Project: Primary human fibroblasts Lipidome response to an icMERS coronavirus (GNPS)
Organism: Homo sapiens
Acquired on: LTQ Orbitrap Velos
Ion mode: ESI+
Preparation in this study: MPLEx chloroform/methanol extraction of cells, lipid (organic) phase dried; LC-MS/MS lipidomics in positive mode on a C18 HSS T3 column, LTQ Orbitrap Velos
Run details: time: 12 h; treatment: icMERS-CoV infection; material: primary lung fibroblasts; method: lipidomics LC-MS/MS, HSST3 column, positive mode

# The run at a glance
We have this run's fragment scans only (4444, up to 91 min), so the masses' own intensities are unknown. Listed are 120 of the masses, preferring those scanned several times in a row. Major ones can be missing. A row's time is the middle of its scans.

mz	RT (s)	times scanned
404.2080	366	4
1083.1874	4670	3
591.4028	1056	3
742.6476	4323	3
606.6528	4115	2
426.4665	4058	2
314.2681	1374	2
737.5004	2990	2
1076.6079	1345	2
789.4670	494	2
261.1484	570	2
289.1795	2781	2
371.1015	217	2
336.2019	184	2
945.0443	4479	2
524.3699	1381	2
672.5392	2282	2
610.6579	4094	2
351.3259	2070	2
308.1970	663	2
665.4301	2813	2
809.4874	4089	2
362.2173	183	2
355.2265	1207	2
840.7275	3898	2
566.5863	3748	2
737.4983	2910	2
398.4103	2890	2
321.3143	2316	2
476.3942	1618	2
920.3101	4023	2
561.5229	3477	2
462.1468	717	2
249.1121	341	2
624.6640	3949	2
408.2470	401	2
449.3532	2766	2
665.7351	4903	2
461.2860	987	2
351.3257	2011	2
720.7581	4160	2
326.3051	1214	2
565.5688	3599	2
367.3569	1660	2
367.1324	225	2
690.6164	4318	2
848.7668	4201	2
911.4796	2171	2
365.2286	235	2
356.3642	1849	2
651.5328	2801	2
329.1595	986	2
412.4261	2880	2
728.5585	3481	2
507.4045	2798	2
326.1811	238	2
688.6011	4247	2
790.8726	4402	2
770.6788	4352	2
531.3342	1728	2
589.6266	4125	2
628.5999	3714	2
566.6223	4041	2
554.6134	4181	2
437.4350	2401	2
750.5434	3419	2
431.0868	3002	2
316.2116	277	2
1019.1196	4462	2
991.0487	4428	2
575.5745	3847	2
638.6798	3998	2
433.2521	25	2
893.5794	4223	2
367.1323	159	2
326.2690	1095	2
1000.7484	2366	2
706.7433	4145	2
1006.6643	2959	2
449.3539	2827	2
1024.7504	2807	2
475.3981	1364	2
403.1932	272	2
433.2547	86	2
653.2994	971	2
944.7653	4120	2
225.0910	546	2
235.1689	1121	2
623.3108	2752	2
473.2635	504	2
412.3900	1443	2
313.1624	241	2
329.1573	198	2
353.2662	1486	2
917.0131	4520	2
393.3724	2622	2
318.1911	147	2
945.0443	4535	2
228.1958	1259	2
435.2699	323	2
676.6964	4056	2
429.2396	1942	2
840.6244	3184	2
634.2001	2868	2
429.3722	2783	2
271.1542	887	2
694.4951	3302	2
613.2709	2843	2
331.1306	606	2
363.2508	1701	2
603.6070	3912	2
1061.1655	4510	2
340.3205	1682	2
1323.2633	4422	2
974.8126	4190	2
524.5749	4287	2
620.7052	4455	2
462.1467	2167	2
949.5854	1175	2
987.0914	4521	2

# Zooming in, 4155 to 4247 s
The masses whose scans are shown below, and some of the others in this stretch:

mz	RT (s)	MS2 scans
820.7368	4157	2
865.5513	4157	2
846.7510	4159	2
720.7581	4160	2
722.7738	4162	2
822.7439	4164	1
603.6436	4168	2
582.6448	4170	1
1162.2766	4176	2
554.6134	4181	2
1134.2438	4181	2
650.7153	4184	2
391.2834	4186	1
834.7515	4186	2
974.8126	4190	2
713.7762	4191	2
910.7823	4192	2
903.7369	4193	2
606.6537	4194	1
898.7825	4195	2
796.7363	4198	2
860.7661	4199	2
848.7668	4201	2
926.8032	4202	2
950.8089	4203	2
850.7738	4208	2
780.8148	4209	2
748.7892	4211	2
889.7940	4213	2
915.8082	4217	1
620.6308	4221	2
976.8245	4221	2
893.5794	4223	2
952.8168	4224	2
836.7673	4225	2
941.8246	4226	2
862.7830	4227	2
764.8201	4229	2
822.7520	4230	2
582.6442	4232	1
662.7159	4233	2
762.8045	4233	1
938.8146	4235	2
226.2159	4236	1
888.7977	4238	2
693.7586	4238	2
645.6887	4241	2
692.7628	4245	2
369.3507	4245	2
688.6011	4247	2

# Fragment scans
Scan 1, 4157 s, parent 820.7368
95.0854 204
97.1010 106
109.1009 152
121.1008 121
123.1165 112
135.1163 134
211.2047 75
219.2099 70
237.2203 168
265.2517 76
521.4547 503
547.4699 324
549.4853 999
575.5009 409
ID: triacylglycerol; TG 48:2; C51H94O6; [M+NH4]+. Only the total of carbons and double bonds is known.
Peaks: m/z 575.5009 C37H67O4+ | m/z 549.4853 C35H65O4+ | m/z 547.4699 C35H63O4+ | m/z 521.4547 C33H61O4+ | m/z 265.2517 C18H33O+ | m/z 237.2203 C16H29O+ | m/z 219.2099 C16H27+ | m/z 211.2047 C14H27O+ | m/z 135.1163 C10H15+ | m/z 123.1165 C9H15+ | m/z 121.1008 C9H13+ | m/z 109.1009 C8H13+ | m/z 97.1010 C7H13+ | m/z 95.0854 C7H11+

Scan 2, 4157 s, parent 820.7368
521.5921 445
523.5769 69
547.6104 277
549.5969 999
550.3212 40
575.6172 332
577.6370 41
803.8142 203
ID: Composition C51H98NO6+; not identified further. A better scan would help confirm this.

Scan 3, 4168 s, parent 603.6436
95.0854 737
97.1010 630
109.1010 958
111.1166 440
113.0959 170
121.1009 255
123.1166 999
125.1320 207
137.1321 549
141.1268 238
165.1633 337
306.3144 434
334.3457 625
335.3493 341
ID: Ion formula probably C42H83O+. Estimated probability 0.74.
Peaks: m/z 165.1633 C12H21+ | m/z 141.1268 C9H17O+ | m/z 137.1321 C10H17+ | m/z 125.1320 C9H17+ | m/z 123.1166 C9H15+ | m/z 121.1009 C9H13+ | m/z 113.0959 C7H13O+ | m/z 111.1166 C8H15+ | m/z 109.1010 C8H13+ | m/z 97.1010 C7H13+ | m/z 95.0854 C7H11+

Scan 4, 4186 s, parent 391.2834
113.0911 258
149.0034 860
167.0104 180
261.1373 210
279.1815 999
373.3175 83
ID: Ion formula probably C24H39O4+. A better scan would help confirm this. Much of the strong signal is not assigned to this ion.

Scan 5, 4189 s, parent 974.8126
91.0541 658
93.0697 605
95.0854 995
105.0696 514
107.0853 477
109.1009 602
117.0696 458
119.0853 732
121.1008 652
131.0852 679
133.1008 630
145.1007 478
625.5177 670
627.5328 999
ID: Level 3: TG 60:9 | C63H104O6 | [M+NH4]+.
Peaks: m/z 627.5328 C41H71O4+ | m/z 625.5177 C41H69O4+ | m/z 145.1007 C11H13+ | m/z 133.1008 C10H13+ | m/z 131.0852 C10H11+ | m/z 121.1008 C9H13+ | m/z 119.0853 C9H11+ | m/z 117.0696 C9H9+ | m/z 109.1009 C8H13+ | m/z 107.0853 C8H11+ | m/z 105.0696 C8H9+ | m/z 95.0854 C7H11+ | m/z 93.0697 C7H9+ | m/z 91.0541 C7H7+

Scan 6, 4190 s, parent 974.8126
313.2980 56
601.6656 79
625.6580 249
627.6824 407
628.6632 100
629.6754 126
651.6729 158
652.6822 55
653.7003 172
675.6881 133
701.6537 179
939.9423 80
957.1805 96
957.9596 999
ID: Ion formula probably C63H108NO6+. A better scan would help confirm this.

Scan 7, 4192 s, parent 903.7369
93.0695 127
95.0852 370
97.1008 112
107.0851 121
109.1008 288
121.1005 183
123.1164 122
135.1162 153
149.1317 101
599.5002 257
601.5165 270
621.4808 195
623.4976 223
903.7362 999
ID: Likely formula C57H100O6 ([M+Na]+, ion C57H100NaO6+). Estimated probability 0.97.
Peaks: m/z 903.7362 precursor | m/z 621.4808 C39H66NaO4+ | m/z 149.1317 C11H17+ | m/z 135.1162 C10H15+ | m/z 123.1164 C9H15+ | m/z 121.1005 C9H13+ | m/z 109.1008 C8H13+ | m/z 107.0851 C8H11+ | m/z 97.1008 C7H13+ | m/z 95.0852 C7H11+ | m/z 93.0695 C7H9+

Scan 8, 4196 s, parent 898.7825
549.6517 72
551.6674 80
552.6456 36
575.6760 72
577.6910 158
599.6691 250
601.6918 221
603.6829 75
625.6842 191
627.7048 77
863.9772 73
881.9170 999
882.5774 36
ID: Comes out with scan 7, and together they fit one molecule, C57H100O6, as [M+Na]+ there and [M+NH4]+ here. That would make the ion C57H104NO6+.

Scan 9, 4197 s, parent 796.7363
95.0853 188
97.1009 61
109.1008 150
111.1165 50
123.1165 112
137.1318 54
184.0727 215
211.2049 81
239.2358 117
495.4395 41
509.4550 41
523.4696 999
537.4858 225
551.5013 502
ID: Level 3: TG 46:0 | C49H94O6 | [M+NH4]+.
Peaks: m/z 551.5013 C35H67O4+ | m/z 537.4858 C34H65O4+ | m/z 523.4696 C33H63O4+ | m/z 509.4550 C32H61O4+ | m/z 495.4395 C31H59O4+ | m/z 239.2358 C16H31O+ | m/z 211.2049 C14H27O+ | m/z 137.1318 C10H17+ | m/z 123.1165 C9H15+ | m/z 111.1165 C8H15+ | m/z 109.1008 C8H13+ | m/z 97.1009 C7H13+ | m/z 95.0853 C7H11+

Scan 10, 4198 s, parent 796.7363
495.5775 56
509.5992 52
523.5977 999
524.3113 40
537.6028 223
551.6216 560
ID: Composition C49H98NO6+; not identified further. A better scan would help confirm this.

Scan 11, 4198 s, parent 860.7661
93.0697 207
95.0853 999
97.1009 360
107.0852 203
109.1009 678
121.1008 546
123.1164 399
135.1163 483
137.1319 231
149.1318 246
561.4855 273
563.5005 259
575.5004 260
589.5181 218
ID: [M+NH4]+ of TG 51:3, C54H98O6 (rule-based lipid annotation).
Peaks: m/z 589.5181 C38H69O4+ | m/z 575.5004 C37H67O4+ | m/z 563.5005 C36H67O4+ | m/z 561.4855 C36H65O4+ | m/z 149.1318 C11H17+ | m/z 137.1319 C10H17+ | m/z 135.1163 C10H15+ | m/z 123.1164 C9H15+ | m/z 121.1008 C9H13+ | m/z 109.1009 C8H13+ | m/z 107.0852 C8H11+ | m/z 97.1009 C7H13+ | m/z 95.0853 C7H11+ | m/z 93.0697 C7H9+

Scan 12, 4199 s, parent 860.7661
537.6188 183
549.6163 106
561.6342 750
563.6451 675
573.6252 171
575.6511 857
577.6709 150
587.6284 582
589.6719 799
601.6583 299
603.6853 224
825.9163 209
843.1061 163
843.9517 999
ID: Ion formula probably C54H102NO6+. A better scan would help confirm this.

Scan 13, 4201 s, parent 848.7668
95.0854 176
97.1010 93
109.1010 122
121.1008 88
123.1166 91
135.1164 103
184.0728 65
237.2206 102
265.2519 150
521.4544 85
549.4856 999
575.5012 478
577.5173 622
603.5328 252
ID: [M+NH4]+ of TG 50:2, C53H98O6 (rule-based lipid annotation). Sum composition; the individual chains are not resolved.
Peaks: m/z 603.5328 C39H71O4+ | m/z 577.5173 C37H69O4+ | m/z 575.5012 C37H67O4+ | m/z 549.4856 C35H65O4+ | m/z 521.4544 C33H61O4+ | m/z 265.2519 C18H33O+ | m/z 237.2206 C16H29O+ | m/z 135.1164 C10H15+ | m/z 123.1166 C9H15+ | m/z 121.1008 C9H13+ | m/z 109.1010 C8H13+ | m/z 97.1010 C7H13+ | m/z 95.0854 C7H11+

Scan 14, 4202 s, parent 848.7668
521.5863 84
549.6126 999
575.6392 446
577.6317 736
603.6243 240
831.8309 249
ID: Composition C53H102NO6+; not identified further. A better scan would help confirm this.

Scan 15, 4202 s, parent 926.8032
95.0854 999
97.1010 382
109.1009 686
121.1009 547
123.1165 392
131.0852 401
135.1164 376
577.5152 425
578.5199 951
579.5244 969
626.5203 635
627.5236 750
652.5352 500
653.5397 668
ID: Composition C59H106NO6+; not identified further. What was isolated is the M+2 isotope of that ion. Estimated probability 0.93.

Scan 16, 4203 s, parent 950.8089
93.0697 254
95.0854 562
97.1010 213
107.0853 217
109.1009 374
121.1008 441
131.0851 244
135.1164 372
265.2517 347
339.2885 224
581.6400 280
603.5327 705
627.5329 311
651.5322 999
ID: Likely formula C61H104O6 ([M+NH4]+, ion C61H108NO6+). Estimated probability 0.98.
Peaks: m/z 651.5322 C43H71O4+ | m/z 627.5329 C41H71O4+ | m/z 603.5327 C39H71O4+ | m/z 339.2885 C21H39O3+ | m/z 265.2517 C18H33O+ | m/z 135.1164 C10H15+ | m/z 131.0851 C10H11+ | m/z 121.1008 C9H13+ | m/z 109.1009 C8H13+ | m/z 107.0853 C8H11+ | m/z 97.1010 C7H13+ | m/z 95.0854 C7H11+ | m/z 93.0697 C7H9+

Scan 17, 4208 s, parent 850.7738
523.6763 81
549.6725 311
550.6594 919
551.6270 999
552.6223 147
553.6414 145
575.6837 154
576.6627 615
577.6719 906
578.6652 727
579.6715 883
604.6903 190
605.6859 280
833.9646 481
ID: Ion formula probably C53H102NO6+. What was isolated is the M+2 isotope of that ion.

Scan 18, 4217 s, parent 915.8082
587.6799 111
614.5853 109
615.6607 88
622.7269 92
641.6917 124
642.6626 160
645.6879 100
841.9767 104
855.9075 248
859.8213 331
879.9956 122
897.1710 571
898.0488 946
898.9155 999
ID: Ion formula probably C57H107N2O6+. Another ion of the same compound would help confirm this.

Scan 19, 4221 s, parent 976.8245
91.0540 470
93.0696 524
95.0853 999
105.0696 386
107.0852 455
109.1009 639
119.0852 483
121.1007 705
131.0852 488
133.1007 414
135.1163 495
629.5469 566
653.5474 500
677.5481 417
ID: Ion formula probably C63H110NO6+.
Peaks: m/z 677.5481 C45H73O4+ | m/z 653.5474 C43H73O4+ | m/z 629.5469 C41H73O4+ | m/z 135.1163 C10H15+ | m/z 133.1007 C10H13+ | m/z 131.0852 C10H11+ | m/z 121.1007 C9H13+ | m/z 119.0852 C9H11+ | m/z 109.1009 C8H13+ | m/z 107.0852 C8H11+ | m/z 105.0696 C8H9+ | m/z 95.0853 C7H11+ | m/z 93.0696 C7H9+ | m/z 91.0540 C7H7+

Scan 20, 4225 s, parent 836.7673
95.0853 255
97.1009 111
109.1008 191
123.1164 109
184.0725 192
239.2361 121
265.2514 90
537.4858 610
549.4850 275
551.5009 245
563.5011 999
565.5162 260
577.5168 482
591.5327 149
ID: triacylglycerol; TG 49:1; C52H98O6; [M+NH4]+. Only the total of carbons and double bonds is known.
Peaks: m/z 591.5327 C38H71O4+ | m/z 577.5168 C37H69O4+ | m/z 565.5162 C36H69O4+ | m/z 563.5011 C36H67O4+ | m/z 551.5009 C35H67O4+ | m/z 549.4850 C35H65O4+ | m/z 537.4858 C34H65O4+ | m/z 265.2514 C18H33O+ | m/z 239.2361 C16H31O+ | m/z 123.1164 C9H15+ | m/z 109.1008 C8H13+ | m/z 97.1009 C7H13+ | m/z 95.0853 C7H11+

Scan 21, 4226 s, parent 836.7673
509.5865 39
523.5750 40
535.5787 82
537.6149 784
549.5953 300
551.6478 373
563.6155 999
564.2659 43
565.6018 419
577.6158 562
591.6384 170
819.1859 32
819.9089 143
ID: Composition C52H102NO6+; not identified further. A better scan would help confirm this.

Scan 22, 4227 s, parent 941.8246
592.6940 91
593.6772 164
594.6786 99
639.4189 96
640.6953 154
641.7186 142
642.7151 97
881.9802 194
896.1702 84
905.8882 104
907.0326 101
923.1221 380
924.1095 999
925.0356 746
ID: Ion formula probably C59H109N2O6+. Another ion of the same compound would help confirm this.

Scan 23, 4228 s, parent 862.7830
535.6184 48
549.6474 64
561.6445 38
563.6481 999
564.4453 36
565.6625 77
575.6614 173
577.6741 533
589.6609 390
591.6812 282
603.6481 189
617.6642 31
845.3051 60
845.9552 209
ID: Ion formula probably C54H104NO6+. Estimated probability 0.79.
Peaks: m/z 591.6812 C42H87+ | m/z 589.6609 C42H85+ | m/z 563.6481 C40H83+ | m/z 535.6184 C38H79+

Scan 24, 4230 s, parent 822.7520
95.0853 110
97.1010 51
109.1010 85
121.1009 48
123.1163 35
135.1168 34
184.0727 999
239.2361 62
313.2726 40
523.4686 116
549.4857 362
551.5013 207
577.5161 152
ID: triacylglycerol; TG 48:1; C51H96O6; [M+NH4]+. Only the total of carbons and double bonds is known.
Peaks: m/z 577.5161 C37H69O4+ | m/z 551.5013 C35H67O4+ | m/z 549.4857 C35H65O4+ | m/z 523.4686 C33H63O4+ | m/z 239.2361 C16H31O+ | m/z 121.1009 C9H13+ | m/z 109.1010 C8H13+ | m/z 97.1010 C7H13+ | m/z 95.0853 C7H11+

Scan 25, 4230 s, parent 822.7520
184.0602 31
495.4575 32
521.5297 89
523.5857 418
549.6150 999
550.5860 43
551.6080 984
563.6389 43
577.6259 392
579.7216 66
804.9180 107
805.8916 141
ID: Composition C51H100NO6+; not identified further. A better scan would help confirm this.

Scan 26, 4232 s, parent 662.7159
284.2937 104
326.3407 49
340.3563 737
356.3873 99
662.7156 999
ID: Ion formula probably C45H92NO+. Estimated probability 0.67.
Peaks: m/z 662.7156 precursor | m/z 356.3873 C23H50NO+ | m/z 340.3563 C22H46NO+ | m/z 326.3407 C21H44NO+ | m/z 284.2937 C18H38NO+

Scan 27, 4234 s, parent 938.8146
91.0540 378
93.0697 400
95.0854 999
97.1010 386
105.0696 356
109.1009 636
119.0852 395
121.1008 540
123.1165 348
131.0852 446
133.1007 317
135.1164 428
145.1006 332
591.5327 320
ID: triacylglycerol; TG 57:6; C60H104O6; [M+NH4]+. Sum composition; the individual chains are not resolved.
Peaks: m/z 591.5327 C38H71O4+ | m/z 145.1006 C11H13+ | m/z 135.1164 C10H15+ | m/z 133.1007 C10H13+ | m/z 131.0852 C10H11+ | m/z 123.1165 C9H15+ | m/z 121.1008 C9H13+ | m/z 119.0852 C9H11+ | m/z 109.1009 C8H13+ | m/z 105.0696 C8H9+ | m/z 97.1010 C7H13+ | m/z 95.0854 C7H11+ | m/z 93.0697 C7H9+ | m/z 91.0540 C7H7+

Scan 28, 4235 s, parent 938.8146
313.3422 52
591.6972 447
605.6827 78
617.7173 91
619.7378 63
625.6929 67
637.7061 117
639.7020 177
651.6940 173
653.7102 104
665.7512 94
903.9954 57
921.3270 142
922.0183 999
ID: Ion formula probably C60H108NO6+.

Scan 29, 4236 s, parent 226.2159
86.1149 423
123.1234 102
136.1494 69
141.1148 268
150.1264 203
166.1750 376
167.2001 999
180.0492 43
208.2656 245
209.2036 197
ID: Ion formula probably C14H28NO+. A better scan would help confirm this. Much of the strong signal is not assigned to this ion.

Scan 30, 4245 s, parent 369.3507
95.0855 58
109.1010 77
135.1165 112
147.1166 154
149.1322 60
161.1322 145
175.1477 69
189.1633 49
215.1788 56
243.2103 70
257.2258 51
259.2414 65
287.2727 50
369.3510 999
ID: Composition C27H45+; not identified further. Estimated probability 1.00. Class: Steroids and steroid derivatives.
Peaks: m/z 369.3510 precursor | m/z 287.2727 C21H35+ | m/z 259.2414 C19H31+ | m/z 257.2258 C19H29+ | m/z 243.2103 C18H27+ | m/z 215.1788 C16H23+ | m/z 189.1633 C14H21+ | m/z 175.1477 C13H19+ | m/z 161.1322 C12H17+ | m/z 149.1322 C11H17+ | m/z 147.1166 C11H15+ | m/z 135.1165 C10H15+ | m/z 109.1010 C8H13+ | m/z 95.0855 C7H11+

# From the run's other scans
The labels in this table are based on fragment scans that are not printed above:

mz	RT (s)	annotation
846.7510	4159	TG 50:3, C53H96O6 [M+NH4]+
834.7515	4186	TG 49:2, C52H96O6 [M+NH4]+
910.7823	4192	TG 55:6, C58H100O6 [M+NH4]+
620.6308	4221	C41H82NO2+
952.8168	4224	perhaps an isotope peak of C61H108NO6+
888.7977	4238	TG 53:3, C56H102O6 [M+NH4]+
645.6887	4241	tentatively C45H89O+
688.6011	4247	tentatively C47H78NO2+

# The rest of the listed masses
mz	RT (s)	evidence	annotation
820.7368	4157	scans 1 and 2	TG 48:2, C51H94O6 [M+NH4]+
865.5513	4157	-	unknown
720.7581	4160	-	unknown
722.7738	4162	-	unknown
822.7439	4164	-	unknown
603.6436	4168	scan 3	tentatively C42H83O+
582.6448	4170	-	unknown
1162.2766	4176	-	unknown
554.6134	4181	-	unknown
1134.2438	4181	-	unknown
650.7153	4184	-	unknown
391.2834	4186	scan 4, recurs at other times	tentatively C24H39O4+ (the spectrum may be mixed) (perhaps background, or a peak's tail)
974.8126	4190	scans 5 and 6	TG 60:9, C63H104O6 [M+NH4]+
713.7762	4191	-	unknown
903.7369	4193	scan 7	probably C57H100O6 [M+Na]+
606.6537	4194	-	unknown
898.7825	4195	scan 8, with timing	probably [M+NH4]+ of the molecule that gives 903.7369 (C57H100O6)
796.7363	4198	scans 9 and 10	TG 46:0, C49H94O6 [M+NH4]+
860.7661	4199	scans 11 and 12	TG 51:3, C54H98O6 [M+NH4]+
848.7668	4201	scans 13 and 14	TG 50:2, C53H98O6 [M+NH4]+
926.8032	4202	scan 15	perhaps an isotope peak of C59H106NO6+
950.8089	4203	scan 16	probably C61H104O6 [M+NH4]+
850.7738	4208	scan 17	perhaps an isotope peak of C53H102NO6+
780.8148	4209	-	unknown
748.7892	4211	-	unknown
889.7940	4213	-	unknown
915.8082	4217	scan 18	tentatively C57H107N2O6+
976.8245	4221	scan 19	tentatively C63H110NO6+
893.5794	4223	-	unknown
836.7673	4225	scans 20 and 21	TG 49:1, C52H98O6 [M+NH4]+
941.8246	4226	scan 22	tentatively C59H109N2O6+
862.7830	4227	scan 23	tentatively C54H104NO6+
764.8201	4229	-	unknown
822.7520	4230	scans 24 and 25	TG 48:1, C51H96O6 [M+NH4]+
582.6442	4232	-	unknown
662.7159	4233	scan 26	tentatively C45H92NO+
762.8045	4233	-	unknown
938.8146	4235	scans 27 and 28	TG 57:6, C60H104O6 [M+NH4]+
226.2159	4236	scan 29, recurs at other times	tentatively C14H28NO+ (the spectrum may be mixed) (perhaps background, or a peak's tail)
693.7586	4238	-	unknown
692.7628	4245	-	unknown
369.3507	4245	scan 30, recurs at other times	C27H45+ (perhaps background, or a peak's tail)

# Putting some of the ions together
- At 4193 s, 2 masses probably come from one molecule, C57H100O6: 903.7369 [M+Na]+ and 898.7825 [M+NH4]+.